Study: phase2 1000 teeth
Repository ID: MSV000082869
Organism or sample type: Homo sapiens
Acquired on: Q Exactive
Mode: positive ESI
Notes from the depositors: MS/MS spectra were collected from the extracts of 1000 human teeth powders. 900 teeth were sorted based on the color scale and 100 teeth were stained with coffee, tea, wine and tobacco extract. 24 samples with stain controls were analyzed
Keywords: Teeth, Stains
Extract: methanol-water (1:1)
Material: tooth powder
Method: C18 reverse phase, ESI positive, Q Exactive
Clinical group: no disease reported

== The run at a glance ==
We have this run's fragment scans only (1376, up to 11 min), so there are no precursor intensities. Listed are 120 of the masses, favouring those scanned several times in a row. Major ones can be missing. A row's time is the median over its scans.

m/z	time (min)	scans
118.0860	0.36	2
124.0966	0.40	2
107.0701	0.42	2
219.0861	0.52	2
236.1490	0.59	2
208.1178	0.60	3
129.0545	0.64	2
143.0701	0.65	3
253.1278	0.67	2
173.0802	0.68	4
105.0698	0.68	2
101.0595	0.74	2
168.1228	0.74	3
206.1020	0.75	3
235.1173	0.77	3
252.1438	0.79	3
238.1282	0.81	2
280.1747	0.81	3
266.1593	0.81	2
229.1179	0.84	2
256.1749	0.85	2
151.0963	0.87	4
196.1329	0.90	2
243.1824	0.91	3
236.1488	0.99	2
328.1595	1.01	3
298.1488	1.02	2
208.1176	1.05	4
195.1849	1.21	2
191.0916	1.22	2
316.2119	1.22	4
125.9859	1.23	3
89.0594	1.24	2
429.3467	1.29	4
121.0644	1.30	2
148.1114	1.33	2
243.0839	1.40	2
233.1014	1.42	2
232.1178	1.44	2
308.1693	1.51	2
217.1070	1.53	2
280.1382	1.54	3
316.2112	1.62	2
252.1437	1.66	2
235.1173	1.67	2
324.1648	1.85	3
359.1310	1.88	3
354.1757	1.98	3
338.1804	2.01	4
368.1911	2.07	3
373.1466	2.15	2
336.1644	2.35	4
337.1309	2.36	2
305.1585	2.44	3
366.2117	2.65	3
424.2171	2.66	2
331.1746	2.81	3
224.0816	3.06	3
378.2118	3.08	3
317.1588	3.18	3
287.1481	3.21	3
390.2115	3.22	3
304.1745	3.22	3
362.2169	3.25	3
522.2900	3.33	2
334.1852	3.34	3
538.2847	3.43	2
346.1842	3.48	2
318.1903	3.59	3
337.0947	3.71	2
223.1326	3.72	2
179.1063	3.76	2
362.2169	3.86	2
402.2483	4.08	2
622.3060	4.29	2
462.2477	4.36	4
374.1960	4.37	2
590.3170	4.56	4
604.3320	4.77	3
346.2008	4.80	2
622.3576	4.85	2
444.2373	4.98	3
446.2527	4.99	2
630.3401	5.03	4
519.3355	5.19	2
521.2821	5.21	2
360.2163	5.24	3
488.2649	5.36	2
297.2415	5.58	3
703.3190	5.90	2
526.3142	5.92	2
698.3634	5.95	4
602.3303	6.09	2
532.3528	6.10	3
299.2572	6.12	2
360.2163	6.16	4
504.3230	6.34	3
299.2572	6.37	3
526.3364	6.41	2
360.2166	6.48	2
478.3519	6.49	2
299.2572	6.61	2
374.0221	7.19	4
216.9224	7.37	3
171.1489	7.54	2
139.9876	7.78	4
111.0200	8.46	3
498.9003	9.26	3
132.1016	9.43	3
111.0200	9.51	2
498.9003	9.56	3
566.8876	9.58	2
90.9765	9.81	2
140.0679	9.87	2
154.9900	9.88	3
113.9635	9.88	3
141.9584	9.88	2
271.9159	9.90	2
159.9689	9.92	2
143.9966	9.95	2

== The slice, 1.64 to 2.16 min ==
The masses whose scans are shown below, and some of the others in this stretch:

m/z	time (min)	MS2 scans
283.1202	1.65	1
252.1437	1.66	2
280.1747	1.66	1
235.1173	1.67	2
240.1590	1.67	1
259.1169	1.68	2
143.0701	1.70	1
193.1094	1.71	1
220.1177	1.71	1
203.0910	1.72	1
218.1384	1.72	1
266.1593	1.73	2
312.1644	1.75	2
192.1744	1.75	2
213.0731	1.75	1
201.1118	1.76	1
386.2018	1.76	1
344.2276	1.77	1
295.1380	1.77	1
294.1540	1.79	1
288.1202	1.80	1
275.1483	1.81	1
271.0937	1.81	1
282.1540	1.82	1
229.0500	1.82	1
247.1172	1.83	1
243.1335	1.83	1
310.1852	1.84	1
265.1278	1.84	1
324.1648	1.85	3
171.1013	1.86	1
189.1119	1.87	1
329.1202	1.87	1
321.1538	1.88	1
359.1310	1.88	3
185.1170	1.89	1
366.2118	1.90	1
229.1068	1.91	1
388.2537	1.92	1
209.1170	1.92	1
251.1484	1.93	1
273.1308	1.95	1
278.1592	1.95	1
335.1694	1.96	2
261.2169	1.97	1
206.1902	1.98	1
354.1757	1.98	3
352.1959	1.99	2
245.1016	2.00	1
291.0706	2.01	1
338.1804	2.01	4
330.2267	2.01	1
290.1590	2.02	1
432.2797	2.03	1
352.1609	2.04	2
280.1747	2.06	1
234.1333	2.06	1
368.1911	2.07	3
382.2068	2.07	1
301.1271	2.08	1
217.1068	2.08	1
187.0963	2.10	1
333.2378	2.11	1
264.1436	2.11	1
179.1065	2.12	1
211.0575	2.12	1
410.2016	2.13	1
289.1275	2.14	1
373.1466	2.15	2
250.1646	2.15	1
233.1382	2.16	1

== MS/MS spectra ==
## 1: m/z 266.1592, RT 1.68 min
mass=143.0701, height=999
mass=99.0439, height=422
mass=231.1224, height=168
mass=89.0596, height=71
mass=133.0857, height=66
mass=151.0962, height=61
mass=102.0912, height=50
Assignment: Ion formula C11H24NO6+; adduct and structure open.
Annotated peaks: 231.1224 C11H19O5+ (H2O + NH3 lost); 151.0962 C6H15O4+ (C5H9NO2 lost); 143.0701 C7H11O3+; 133.0857 C6H13O3+ (C5H11NO3 lost); 99.0439 C5H7O2+; 89.0596 C4H9O2+ (C7H15NO4 lost)

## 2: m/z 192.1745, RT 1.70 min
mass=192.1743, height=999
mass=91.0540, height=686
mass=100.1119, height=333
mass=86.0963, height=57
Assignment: Tentatively Benzyl-triethylammonium, CC[N+](CC)(CC)Cc1ccccc1 or a related isomer (C13H22N, [M]+). Class: Benzene and substituted derivatives.
Ranked candidates for C13H22N [M]+: Benzyl-triethylammonium, CC[N+](CC)(CC)Cc1ccccc1 0.47; other 0.53
Annotated peaks: 192.1743 C13H22N+ precursor; 100.1119 C6H14N+ (C7H8 lost); 91.0540 C7H7+ (C6H15N lost); 86.0963 C5H12N+ (C8H10 lost)

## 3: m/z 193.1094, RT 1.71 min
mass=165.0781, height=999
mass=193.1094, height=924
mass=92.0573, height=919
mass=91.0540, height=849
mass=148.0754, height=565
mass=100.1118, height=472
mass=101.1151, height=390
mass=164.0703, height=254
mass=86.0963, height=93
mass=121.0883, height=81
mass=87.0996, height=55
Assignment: Mass differences fit C2H4 to 165.0781. Small ions: 100.1118 C6H14N+, 86.0963 C5H12N+. No confident formula. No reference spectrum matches.

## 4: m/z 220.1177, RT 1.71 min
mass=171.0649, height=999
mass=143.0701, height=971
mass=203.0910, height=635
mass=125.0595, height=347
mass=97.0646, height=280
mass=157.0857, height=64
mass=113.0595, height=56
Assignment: Likely formula C9H14O5 ([M+NH4]+, ion C9H18NO5+).
Annotated peaks: 203.0910 C9H15O5+ (NH3 lost); 171.0649 C8H11O4+; 157.0857 C8H13O3+ (CH5NO2 lost); 143.0701 C7H11O3+ (C2H7NO2 lost); 125.0595 C7H9O2+; 113.0595 C6H9O2+ (C3H9NO3 lost); 97.0646 C6H9O+ (C3H9NO4 lost)

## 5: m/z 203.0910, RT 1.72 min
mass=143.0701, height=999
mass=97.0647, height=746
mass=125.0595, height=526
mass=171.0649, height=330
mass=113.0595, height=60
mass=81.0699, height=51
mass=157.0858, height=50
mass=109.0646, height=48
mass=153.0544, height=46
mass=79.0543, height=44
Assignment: Elutes with scan 4, and together they fit one molecule, C9H14O5, as [M+NH4]+ there and [M+H]+ here. That would make the ion C9H15O5+.
Annotated peaks: 171.0649 C8H11O4+ (CH4O lost); 157.0858 C8H13O3+ (CH2O2 lost); 153.0544 C8H9O3+; 143.0701 C7H11O3+ (C2H4O2 lost); 125.0595 C7H9O2+ (C2H6O3 lost); 113.0595 C6H9O2+ (C3H6O3 lost); 109.0646 C7H9O+ (C2H6O4 lost); 97.0647 C6H9O+ (C3H6O4 lost); 81.0699 C6H9+ (C3H6O5 lost); 79.0543 C6H7+ (C3H8O5 lost)

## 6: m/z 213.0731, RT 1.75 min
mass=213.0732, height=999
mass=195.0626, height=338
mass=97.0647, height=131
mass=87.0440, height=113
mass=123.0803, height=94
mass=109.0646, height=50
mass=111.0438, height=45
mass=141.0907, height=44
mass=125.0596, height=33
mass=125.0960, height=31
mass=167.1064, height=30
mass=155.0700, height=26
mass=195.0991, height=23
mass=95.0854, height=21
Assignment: Likely formula C8H14O5 ([M+Na]+, ion C8H14NaO5+). This scan alone may not settle the call.
Annotated peaks: 213.0732 C8H14NaO5+ precursor; 195.0626 C8H12NaO4+ (H2O lost); 155.0700 C8H11O3+; 125.0596 C7H9O2+; 111.0438 C6H7O2+; 109.0646 C7H9O+; 97.0647 C6H9O+ (C2H5NaO4 lost); 95.0854 C7H11+ (CH3NaO5 lost); 87.0440 C4H7O2+ (C4H7NaO3 lost)

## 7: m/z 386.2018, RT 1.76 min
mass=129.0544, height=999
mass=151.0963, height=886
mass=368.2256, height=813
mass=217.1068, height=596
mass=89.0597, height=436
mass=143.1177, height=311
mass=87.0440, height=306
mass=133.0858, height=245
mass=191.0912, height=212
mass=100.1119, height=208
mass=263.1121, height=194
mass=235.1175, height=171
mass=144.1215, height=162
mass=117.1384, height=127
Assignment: Small ions: 143.1177 C7H15N2O+, 133.0858 C6H13O3+, 129.0544 C6H9O3+, 117.1384 C6H17N2+, 100.1119 C6H14N+, 89.0597 C4H9O2+, 87.0440 C4H7O2+. Commonly read as 133.0858 (polyethylene glycol unit), 89.0597 (polyethylene glycol unit), though other structures fit. No confident formula. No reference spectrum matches.

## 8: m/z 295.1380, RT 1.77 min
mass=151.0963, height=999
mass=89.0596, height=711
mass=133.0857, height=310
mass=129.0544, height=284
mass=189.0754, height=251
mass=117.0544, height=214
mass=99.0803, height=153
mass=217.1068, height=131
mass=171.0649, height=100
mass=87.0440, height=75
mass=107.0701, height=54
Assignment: Likely formula C12H22O8 ([M+H]+, ion C12H23O8+).
Annotated peaks: 217.1068 C10H17O5+ (C2H6O3 lost); 189.0754 C8H13O5+ (C4H10O3 lost); 151.0963 C6H15O4+ (C6H8O4 lost); 133.0857 C6H13O3+ (C6H10O5 lost); 129.0544 C6H9O3+ (C6H14O5 lost); 117.0544 C5H9O3+ (C7H14O5 lost); 107.0701 C4H11O3+ (C8H12O5 lost); 99.0803 C6H11O+ (C6H12O7 lost); 89.0596 C4H9O2+; 87.0440 C4H7O2+

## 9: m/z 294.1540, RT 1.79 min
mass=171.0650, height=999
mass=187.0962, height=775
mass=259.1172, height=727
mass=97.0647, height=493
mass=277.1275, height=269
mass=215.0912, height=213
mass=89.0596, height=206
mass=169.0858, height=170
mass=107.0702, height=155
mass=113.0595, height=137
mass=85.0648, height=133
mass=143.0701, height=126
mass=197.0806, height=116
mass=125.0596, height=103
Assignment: Likely formula C12H20O7 ([M+NH4]+, ion C12H24NO7+).
Annotated peaks: 277.1275 C12H21O7+ (NH3 lost); 259.1172 C12H19O6+ (H2O + NH3 lost); 215.0912 C10H15O5+; 197.0806 C10H13O4+; 187.0962 C9H15O4+ (C3H9NO3 lost); 169.0858 C9H13O3+; 143.0701 C7H11O3+ (C5H13NO4 lost); 125.0596 C7H9O2+; 113.0595 C6H9O2+ (C6H15NO5 lost); 107.0702 C4H11O3+ (C8H13NO4 lost); 97.0647 C6H9O+ (C6H15NO6 lost); 89.0596 C4H9O2+; 85.0648 C5H9O+

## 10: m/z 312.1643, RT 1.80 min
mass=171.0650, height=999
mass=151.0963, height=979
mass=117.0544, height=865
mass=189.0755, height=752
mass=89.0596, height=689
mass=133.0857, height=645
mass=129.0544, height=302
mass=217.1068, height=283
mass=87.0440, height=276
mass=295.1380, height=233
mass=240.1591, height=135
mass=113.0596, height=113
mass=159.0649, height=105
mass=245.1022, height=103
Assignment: Comes out with scan 8, and together they fit one molecule, C12H22O8, as [M+H]+ there and [M+NH4]+ here. So this ion is probably C12H26NO8+.
Annotated peaks: 295.1380 C12H23O8+ (NH3 lost); 245.1022 C11H17O6+; 217.1068 C10H17O5+; 171.0650 C8H11O4+; 159.0649 C7H11O4+; 151.0963 C6H15O4+ (C6H11NO4 lost); 133.0857 C6H13O3+ (C6H13NO5 lost); 129.0544 C6H9O3+; 117.0544 C5H9O3+ (C7H17NO5 lost); 113.0596 C6H9O2+; 89.0596 C4H9O2+; 87.0440 C4H7O2+

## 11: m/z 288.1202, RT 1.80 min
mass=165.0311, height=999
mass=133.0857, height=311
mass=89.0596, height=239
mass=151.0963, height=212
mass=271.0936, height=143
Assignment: Ion formula C14H19NNaO4+; adduct and structure open. This ion alone may not settle the call. Some main peaks are unassigned, so the spectrum may be mixed.

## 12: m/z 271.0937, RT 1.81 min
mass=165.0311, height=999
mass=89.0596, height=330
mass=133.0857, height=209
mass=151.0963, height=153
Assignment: Best ion formula, uncertain: C14H16NaO4+. This ion alone may not settle the call.
Annotated peaks: 165.0311 C10H6NaO+ (C4H10O3 lost)

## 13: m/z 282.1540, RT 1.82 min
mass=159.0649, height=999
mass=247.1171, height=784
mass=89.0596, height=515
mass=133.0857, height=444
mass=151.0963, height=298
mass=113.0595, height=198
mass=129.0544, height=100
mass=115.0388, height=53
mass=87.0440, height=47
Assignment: Likely formula C11H20O7 ([M+NH4]+, ion C11H24NO7+).
Annotated peaks: 247.1171 C11H19O6+ (H2O + NH3 lost); 151.0963 C6H15O4+ (C5H9NO3 lost); 133.0857 C6H13O3+ (C5H11NO4 lost); 129.0544 C6H9O3+; 115.0388 C5H7O3+; 113.0595 C6H9O2+; 89.0596 C4H9O2+ (C7H15NO5 lost); 87.0440 C4H7O2+ (C7H17NO5 lost)

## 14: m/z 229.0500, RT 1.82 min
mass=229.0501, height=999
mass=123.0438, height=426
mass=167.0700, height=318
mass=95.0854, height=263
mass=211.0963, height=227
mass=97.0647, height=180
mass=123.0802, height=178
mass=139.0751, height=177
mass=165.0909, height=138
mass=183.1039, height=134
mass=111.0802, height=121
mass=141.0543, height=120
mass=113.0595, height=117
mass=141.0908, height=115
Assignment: Small ions: 123.0438 C7H7O2+. No confident formula. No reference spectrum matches.

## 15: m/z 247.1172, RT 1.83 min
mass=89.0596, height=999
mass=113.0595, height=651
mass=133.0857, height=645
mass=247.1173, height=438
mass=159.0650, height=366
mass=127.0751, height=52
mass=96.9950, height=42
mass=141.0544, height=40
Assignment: Elutes with scan 13, and the two masses fit one molecule, C11H20O7, as [M+NH4]+ there and [M+H-H2O]+ here. So this ion is probably C11H19O6+.
Annotated peaks: 247.1173 C11H19O6+ precursor; 159.0650 C7H11O4+ (C4H8O2 lost); 141.0544 C7H9O3+ (C4H10O3 lost); 133.0857 C6H13O3+ (C5H6O3 lost); 127.0751 C7H11O2+ (C4H8O4 lost); 113.0595 C6H9O2+ (C5H10O4 lost); 89.0596 C4H9O2+ (C7H10O4 lost)

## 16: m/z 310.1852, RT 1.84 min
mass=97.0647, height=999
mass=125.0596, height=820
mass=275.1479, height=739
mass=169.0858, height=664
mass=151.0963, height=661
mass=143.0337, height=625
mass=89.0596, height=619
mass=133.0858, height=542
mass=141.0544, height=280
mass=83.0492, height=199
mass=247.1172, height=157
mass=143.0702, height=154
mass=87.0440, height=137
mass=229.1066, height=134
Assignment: Likely formula C13H24O7 ([M+NH4]+, ion C13H28NO7+).
Annotated peaks: 275.1479 C13H23O6+ (H2O + NH3 lost); 247.1172 C11H19O6+; 229.1066 C11H17O5+; 169.0858 C9H13O3+; 151.0963 C6H15O4+ (C7H13NO3 lost); 143.0702 C7H11O3+; 143.0337 C6H7O4+; 141.0544 C7H9O3+; 133.0858 C6H13O3+ (C7H15NO4 lost); 125.0596 C7H9O2+; 97.0647 C6H9O+; 89.0596 C4H9O2+; 87.0440 C4H7O2+; 83.0492 C5H7O+

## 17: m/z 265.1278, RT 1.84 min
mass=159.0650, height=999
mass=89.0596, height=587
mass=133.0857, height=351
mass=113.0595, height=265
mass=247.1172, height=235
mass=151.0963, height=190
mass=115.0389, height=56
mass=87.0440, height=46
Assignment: Appears at about the same time as scan 13, and together they fit one molecule, C11H20O7, as [M+NH4]+ there and [M+H]+ here. The ion is then C11H21O7+.
Annotated peaks: 247.1172 C11H19O6+ (H2O lost); 159.0650 C7H11O4+ (C4H10O3 lost); 151.0963 C6H15O4+ (C5H6O3 lost); 133.0857 C6H13O3+ (C5H8O4 lost); 115.0389 C5H7O3+ (C6H14O4 lost); 113.0595 C6H9O2+ (C5H12O5 lost); 89.0596 C4H9O2+ (C7H12O5 lost); 87.0440 C4H7O2+ (C7H14O5 lost)

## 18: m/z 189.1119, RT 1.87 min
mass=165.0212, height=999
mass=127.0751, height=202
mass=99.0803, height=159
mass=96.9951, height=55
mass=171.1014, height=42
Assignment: Likely formula C9H16O4 ([M+H]+, ion C9H17O4+). Some main peaks are unassigned, so the spectrum may be mixed.

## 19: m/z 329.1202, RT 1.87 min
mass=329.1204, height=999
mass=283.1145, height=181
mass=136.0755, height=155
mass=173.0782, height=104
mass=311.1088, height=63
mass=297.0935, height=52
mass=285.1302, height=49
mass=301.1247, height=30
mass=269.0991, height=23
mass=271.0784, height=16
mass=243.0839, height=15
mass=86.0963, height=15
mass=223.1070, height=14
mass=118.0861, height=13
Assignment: Likely formula C13H22O8 ([M+Na]+, ion C13H22NaO8+). This ion alone may not settle the call.
Annotated peaks: 329.1204 C13H22NaO8+ precursor; 311.1088 C13H20NaO7+ (H2O lost); 301.1247 C12H22NaO7+ (CO lost); 297.0935 C12H18NaO7+ (CH4O lost); 285.1302 C12H22NaO6+ (CO2 lost); 283.1145 C12H20NaO6+ (CH2O2 lost); 271.0784 C10H16NaO7+ (C3H6O lost); 269.0991 C11H18NaO6+ (C2H4O2 lost); 243.0839 C9H16NaO6+ (C4H6O2 lost); 173.0782 C6H14NaO4+ (C7H8O4 lost)

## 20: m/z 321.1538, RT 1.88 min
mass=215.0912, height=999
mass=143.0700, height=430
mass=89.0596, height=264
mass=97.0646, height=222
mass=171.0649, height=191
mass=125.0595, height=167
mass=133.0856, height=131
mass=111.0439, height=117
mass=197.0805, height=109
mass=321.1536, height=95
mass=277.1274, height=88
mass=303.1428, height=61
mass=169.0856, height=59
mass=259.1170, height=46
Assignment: Ion formula C14H25O8+; adduct and structure open.
Annotated peaks: 321.1536 C14H25O8+ precursor; 303.1428 C14H23O7+ (H2O lost); 277.1274 C12H21O7+ (C2H4O lost); 259.1170 C12H19O6+ (C2H6O2 lost); 215.0912 C10H15O5+ (C4H10O3 lost); 171.0649 C8H11O4+ (C6H14O4 lost); 169.0856 C9H13O3+ (C5H12O5 lost); 143.0700 C7H11O3+ (C7H14O5 lost); 133.0856 C6H13O3+ (C8H12O5 lost); 125.0595 C7H9O2+ (C7H16O6 lost); 111.0439 C6H7O2+; 97.0646 C6H9O+; 89.0596 C4H9O2+

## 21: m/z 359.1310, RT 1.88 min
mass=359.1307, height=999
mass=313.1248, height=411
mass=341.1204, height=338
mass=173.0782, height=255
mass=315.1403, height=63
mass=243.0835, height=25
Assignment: Mass differences fit H2O to 341.1204, CH2O2 to 313.1248. Formula candidates: C14H24NaO9+ 0.79. The first would be C14H24O9 as [M+Na]+. If C14H24NaO9+: assigned product ions: 341.1204 C14H22NaO8+, 315.1403 C13H24NaO7+, 313.1248 C13H22NaO7+, 243.0835 C9H16NaO6+, 173.0782 C6H14NaO4+. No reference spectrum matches.

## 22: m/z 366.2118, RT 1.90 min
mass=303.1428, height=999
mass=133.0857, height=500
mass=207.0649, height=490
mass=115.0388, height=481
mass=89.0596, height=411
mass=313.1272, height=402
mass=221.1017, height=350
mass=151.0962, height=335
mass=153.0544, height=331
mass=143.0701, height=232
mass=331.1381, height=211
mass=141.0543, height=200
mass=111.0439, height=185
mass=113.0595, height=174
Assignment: Small ions: 153.0544 C8H9O3+, 143.0701 C7H11O3+, 141.0543 C7H9O3+, 133.0857 C6H13O3+, 115.0388 C5H7O3+, 113.0595 C6H9O2+, 111.0439 C6H7O2+, 89.0596 C4H9O2+. Commonly read as 133.0857 (polyethylene glycol unit), 89.0596 (polyethylene glycol unit), though other structures fit. No confident formula. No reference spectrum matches.

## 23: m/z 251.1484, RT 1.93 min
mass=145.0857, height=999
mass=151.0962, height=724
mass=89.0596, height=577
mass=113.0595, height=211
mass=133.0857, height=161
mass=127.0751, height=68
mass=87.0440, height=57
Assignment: Likely formula C11H22O6 ([M+H]+, ion C11H23O6+).
Annotated peaks: 151.0962 C6H15O4+ (C5H8O2 lost); 145.0857 C7H13O3+ (C4H10O3 lost); 133.0857 C6H13O3+ (C5H10O3 lost); 127.0751 C7H11O2+; 113.0595 C6H9O2+; 89.0596 C4H9O2+ (C7H14O4 lost); 87.0440 C4H7O2+ (C7H16O4 lost)

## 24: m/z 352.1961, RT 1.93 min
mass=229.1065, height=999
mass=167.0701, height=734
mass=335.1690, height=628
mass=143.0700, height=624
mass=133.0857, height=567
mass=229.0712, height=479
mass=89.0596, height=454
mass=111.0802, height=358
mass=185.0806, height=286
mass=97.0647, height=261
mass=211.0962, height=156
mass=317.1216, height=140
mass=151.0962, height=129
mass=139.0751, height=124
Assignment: Mass differences fit NH3 to 335.1690. Formula candidates: C15H30NO8+ 0.58. The first would be C15H26O8 as [M+NH4]+. If C15H30NO8+: assigned product ions: 335.1690 C15H27O8+, 185.0806 C9H13O4+, 167.0701 C9H11O3+, 151.0962 C6H15O4+, 143.0700 C7H11O3+, 139.0751 C8H11O2+, 133.0857 C6H13O3+, 111.0802 C7H11O+, 97.0647 C6H9O+, 89.0596 C4H9O2+. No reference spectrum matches.

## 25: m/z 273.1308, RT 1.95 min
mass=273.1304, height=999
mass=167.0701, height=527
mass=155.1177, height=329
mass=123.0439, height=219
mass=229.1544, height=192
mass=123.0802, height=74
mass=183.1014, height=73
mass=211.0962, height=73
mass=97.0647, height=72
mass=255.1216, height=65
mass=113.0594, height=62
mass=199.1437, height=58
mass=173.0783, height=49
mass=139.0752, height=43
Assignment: Appears at about the same time as scan 23, and the two masses fit one molecule, C11H22O6, as [M+H]+ there and [M+Na]+ here. The ion is then C11H22NaO6+.
Annotated peaks: 273.1304 C11H22NaO6+ precursor; 183.1014 C10H15O3+; 173.0783 C6H14NaO4+ (C5H8O2 lost); 167.0701 C9H11O3+; 139.0752 C8H11O2+; 123.0802 C8H11O+; 123.0439 C7H7O2+; 113.0594 C6H9O2+; 97.0647 C6H9O+

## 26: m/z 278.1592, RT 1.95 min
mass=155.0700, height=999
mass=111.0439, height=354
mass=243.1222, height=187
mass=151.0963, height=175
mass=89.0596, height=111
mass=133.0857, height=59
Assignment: Best ion formula, uncertain: C12H24NO6+. Some main peaks are unassigned, so the spectrum may be mixed.

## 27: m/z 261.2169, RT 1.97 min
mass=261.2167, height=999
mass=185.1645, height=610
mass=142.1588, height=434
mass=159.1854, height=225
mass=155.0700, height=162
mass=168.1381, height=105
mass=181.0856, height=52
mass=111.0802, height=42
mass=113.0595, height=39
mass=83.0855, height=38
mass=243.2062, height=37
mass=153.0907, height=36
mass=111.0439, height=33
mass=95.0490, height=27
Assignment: Likely formula C13H28N2O3 ([M+H]+, ion C13H29N2O3+).
Annotated peaks: 261.2167 C13H29N2O3+ precursor; 243.2062 C13H27N2O2+ (H2O lost); 185.1645 C10H21N2O+ (C3H8O2 lost); 168.1381 C10H18NO+; 159.1854 C9H23N2+ (C4H6O3 lost); 142.1588 C9H20N+ (C4H9NO3 lost); 113.0595 C6H9O2+; 111.0802 C7H11O+; 111.0439 C6H7O2+; 95.0490 C6H7O+; 83.0855 C6H11+ (C7H18N2O3 lost)

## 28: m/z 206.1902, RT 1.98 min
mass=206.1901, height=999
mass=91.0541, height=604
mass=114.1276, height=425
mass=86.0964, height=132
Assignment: Tentatively benzyl-methyl-dipropylazanium, CCC[N+](C)(CCC)Cc1ccccc1 (C14H24N, [M]+). Class: Benzene and substituted derivatives.
Ranked candidates for C14H24N [M]+: benzyl-methyl-dipropylazanium, CCC[N+](C)(CCC)Cc1ccccc1 0.52; benzyl-diethyl-propylazanium, CCC[N+](CC)(CC)Cc1ccccc1 0.23; other 0.25
Annotated peaks: 206.1901 C14H24N+ precursor; 114.1276 C7H16N+ (C7H8 lost); 91.0541 C7H7+ (C7H17N lost); 86.0964 C5H12N+ (C9H12 lost)

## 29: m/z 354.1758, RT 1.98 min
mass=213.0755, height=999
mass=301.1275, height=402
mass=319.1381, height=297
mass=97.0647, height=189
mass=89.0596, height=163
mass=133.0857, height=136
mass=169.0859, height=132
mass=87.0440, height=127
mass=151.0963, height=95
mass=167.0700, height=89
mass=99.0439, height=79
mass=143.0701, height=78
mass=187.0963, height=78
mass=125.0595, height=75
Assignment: Mass differences fit H2O + NH3 to 319.1381. Small ions: 151.0963 C6H15O4+, 143.0701 C7H11O3+, 133.0857 C6H13O3+, 125.0595 C7H9O2+, 99.0439 C5H7O2+, 97.0647 C6H9O+, 89.0596 C4H9O2+, 87.0440 C4H7O2+. Commonly read as 89.0596 (polyethylene glycol unit), though other structures fit. No confident formula. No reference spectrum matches.

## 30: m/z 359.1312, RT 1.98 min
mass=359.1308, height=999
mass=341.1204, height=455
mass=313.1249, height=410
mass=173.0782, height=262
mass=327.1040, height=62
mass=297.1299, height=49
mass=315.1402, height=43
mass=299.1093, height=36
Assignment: Mass differences fit H2O to 341.1204, CH2O2 to 313.1249. Formula candidates: C14H24NaO9+ 0.67. The first would be C14H24O9 as [M+Na]+. If C14H24NaO9+: fragments: 341.1204 C14H22NaO8+, 327.1040 C13H20NaO8+, 315.1402 C13H24NaO7+, 313.1249 C13H22NaO7+, 299.1093 C12H20NaO7+, 297.1299 C13H22NaO6+, 173.0782 C6H14NaO4+. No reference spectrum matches.

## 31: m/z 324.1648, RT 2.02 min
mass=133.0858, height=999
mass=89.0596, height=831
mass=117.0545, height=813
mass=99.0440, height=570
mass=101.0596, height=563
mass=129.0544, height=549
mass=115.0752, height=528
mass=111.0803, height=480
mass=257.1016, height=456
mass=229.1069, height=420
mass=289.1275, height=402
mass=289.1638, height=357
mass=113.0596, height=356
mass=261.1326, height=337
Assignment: Appears at about the same time as scan 19, and the two masses fit one molecule, C13H22O8, as [M+Na]+ there and [M+NH4]+ here. The ion is then C13H26NO8+.
Annotated peaks: 289.1275 C13H21O7+ (H2O + NH3 lost); 261.1326 C12H21O6+ (CH5NO2 lost); 257.1016 C12H17O6+; 229.1069 C11H17O5+; 133.0858 C6H13O3+ (C7H13NO5 lost); 129.0544 C6H9O3+ (C7H17NO5 lost); 117.0545 C5H9O3+; 115.0752 C6H11O2+; 113.0596 C6H9O2+; 111.0803 C7H11O+; 101.0596 C5H9O2+; 99.0440 C5H7O2+; 89.0596 C4H9O2+

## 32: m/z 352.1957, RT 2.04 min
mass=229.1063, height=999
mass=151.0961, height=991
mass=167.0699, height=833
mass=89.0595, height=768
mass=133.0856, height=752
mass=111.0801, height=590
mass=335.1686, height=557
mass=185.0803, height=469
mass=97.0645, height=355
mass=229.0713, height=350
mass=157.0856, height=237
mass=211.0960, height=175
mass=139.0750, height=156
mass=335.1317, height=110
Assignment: Mass differences fit NH3 to 335.1686. Formula candidates: C15H30NO8+ 0.86. The first would be C15H26O8 as [M+NH4]+. If C15H30NO8+: fragments: 335.1686 C15H27O8+, 185.0803 C9H13O4+, 167.0699 C9H11O3+, 157.0856 C8H13O3+, 151.0961 C6H15O4+, 139.0750 C8H11O2+, 133.0856 C6H13O3+, 111.0801 C7H11O+, 97.0645 C6H9O+, 89.0595 C4H9O2+. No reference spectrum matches.

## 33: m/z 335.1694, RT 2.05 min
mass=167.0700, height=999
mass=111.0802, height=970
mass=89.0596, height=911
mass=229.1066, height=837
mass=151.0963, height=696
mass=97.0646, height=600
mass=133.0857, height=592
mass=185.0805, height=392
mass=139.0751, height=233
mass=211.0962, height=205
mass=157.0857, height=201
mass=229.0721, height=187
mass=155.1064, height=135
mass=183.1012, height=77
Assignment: The ion is best explained as C15H27O8+.
Annotated peaks: 229.1066 C11H17O5+ (C4H10O3 lost); 185.0805 C9H13O4+ (C6H14O4 lost); 183.1012 C10H15O3+ (C5H12O5 lost); 167.0700 C9H11O3+; 157.0857 C8H13O3+ (C7H14O5 lost); 155.1064 C9H15O2+ (C6H12O6 lost); 151.0963 C6H15O4+ (C9H12O4 lost); 139.0751 C8H11O2+ (C7H16O6 lost); 133.0857 C6H13O3+; 111.0802 C7H11O+; 97.0646 C6H9O+; 89.0596 C4H9O2+

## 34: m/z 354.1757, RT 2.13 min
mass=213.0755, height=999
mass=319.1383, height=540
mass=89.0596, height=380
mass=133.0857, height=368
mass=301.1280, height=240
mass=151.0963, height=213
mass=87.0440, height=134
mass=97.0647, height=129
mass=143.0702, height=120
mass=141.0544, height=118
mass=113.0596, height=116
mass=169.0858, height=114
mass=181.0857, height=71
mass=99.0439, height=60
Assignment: Best ion formula, uncertain: C14H28NO9+. This ion alone may not settle the call.
Annotated peaks: 319.1383 C14H23O8+ (H2O + NH3 lost); 301.1280 C14H21O7+ (2 H2O + NH3 lost); 181.0857 C10H13O3+; 169.0858 C9H13O3+; 151.0963 C6H15O4+; 143.0702 C7H11O3+; 141.0544 C7H9O3+; 133.0857 C6H13O3+; 113.0596 C6H9O2+; 99.0439 C5H7O2+; 97.0647 C6H9O+; 89.0596 C4H9O2+; 87.0440 C4H7O2+

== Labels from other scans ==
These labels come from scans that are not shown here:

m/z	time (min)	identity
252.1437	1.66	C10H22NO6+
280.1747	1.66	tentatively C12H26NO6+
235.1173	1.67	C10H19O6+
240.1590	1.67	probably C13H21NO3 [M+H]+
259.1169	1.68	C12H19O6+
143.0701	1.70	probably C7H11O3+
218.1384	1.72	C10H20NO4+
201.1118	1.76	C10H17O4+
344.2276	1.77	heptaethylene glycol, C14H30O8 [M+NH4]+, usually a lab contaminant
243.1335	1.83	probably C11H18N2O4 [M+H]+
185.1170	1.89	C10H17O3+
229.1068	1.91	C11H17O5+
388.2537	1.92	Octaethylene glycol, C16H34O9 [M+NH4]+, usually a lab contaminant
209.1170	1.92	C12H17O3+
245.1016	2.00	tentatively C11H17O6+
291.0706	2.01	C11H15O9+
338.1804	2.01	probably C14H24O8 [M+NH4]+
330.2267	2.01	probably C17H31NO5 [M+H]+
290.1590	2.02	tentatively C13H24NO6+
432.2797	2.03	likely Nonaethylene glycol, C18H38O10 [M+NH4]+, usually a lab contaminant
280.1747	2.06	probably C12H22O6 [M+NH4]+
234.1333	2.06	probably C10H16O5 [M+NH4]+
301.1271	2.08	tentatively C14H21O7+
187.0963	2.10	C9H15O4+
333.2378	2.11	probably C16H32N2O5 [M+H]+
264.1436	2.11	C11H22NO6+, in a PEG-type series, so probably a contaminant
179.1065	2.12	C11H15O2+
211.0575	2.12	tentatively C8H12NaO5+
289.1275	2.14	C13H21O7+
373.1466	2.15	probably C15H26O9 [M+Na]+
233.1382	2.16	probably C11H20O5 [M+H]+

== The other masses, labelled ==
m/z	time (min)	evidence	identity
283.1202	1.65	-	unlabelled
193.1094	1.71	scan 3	unlabelled
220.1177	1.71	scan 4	probably C9H14O5 [M+NH4]+
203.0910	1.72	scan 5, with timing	probably [M+H]+ of the molecule that gives 220.1177 (C9H14O5)
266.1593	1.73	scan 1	C11H24NO6+
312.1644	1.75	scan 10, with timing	probably [M+NH4]+ of the molecule that gives 295.1380 (C12H22O8)
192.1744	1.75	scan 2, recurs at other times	tentatively Benzyl-triethylammonium or an isomer, C13H22N [M]+, usually a lab contaminant (perhaps background, or a peak's tail)
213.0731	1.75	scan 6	probably C8H14O5 [M+Na]+
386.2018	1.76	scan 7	unlabelled
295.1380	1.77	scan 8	probably C12H22O8 [M+H]+
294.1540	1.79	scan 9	probably C12H20O7 [M+NH4]+
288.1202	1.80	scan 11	probably C14H19NNaO4+ (the spectrum may be mixed)
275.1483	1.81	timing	probably [M+H-H2O]+ of the molecule that gives 310.1852 (C13H24O7)
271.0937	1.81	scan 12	tentatively C14H16NaO4+
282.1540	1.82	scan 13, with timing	probably [M+NH4]+ of the molecule that gives 265.1278 (C11H20O7)
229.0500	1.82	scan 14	unlabelled
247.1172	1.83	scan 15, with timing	probably [M+H-H2O]+ of the molecule that gives 265.1278 (C11H20O7)
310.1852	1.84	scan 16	probably C13H24O7 [M+NH4]+
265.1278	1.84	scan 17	probably C11H20O7 [M+H]+
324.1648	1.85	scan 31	probably C13H22O8 [M+NH4]+
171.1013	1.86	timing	probably [M+H-H2O]+ of the molecule that gives 189.1119 (C9H16O4)
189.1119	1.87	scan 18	probably C9H16O4 [M+H]+ (the spectrum may be mixed)
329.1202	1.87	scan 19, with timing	probably [M+Na]+ of the molecule that gives 324.1648 (C13H22O8)
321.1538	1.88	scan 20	C14H25O8+
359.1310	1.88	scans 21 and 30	unlabelled
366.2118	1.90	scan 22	unlabelled
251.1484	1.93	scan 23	probably C11H22O6 [M+H]+
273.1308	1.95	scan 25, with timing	probably [M+Na]+ of the molecule that gives 251.1484 (C11H22O6)
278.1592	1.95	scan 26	tentatively C12H24NO6+ (the spectrum may be mixed)
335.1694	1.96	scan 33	C15H27O8+
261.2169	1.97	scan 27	probably C13H28N2O3 [M+H]+
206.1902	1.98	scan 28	tentatively benzyl-methyl-dipropylazanium, C14H24N [M]+
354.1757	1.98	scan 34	tentatively C14H28NO9+
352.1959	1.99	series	likely a PEG-type polymer or detergent, in a series 44.026 Da apart in neutral mass
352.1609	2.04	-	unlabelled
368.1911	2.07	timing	probably [M+NH4]+ of the molecule that gives 373.1466 (C15H26O9)
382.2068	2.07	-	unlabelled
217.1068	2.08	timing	probably [M+H]+ of the molecule that gives 234.1333 (C10H16O5)
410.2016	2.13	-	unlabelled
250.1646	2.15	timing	probably [M+NH4]+ of the molecule that gives 233.1382 (C11H20O5)

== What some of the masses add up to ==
- At 1.71 min, 2 masses probably come from one molecule, C9H14O5: 220.1177 [M+NH4]+ and 203.0910 [M+H]+.
- At 1.77 min, 2 masses probably come from one molecule, C12H22O8: 295.1380 [M+H]+ and 312.1644 [M+NH4]+.
- At 1.84 min, 2 masses probably come from one molecule, C13H24O7: 310.1852 [M+NH4]+ and 275.1483 [M+H-H2O]+.
- At 1.84 min, 3 masses probably come from one molecule, C11H20O7: 265.1278 [M+H]+, 282.1540 [M+NH4]+ and 247.1172 [M+H-H2O]+.
- At 1.85 min, 2 masses probably come from one molecule, C13H22O8: 324.1648 [M+NH4]+ and 329.1202 [M+Na]+.
- At 1.87 min, 2 masses probably come from one molecule, C9H16O4: 189.1119 [M+H]+ and 171.1013 [M+H-H2O]+.
- At 1.93 min, 2 masses probably come from one molecule, C11H22O6: 251.1484 [M+H]+ and 273.1308 [M+Na]+.
- At 2.06 min, 2 masses probably come from one molecule, C10H16O5: 234.1333 [M+NH4]+ and 217.1068 [M+H]+.
- At 2.15 min, 2 masses probably come from one molecule, C15H26O9: 373.1466 [M+Na]+ and 368.1911 [M+NH4]+.
- At 2.16 min, 2 masses probably come from one molecule, C11H20O5: 233.1382 [M+H]+ and 250.1646 [M+NH4]+.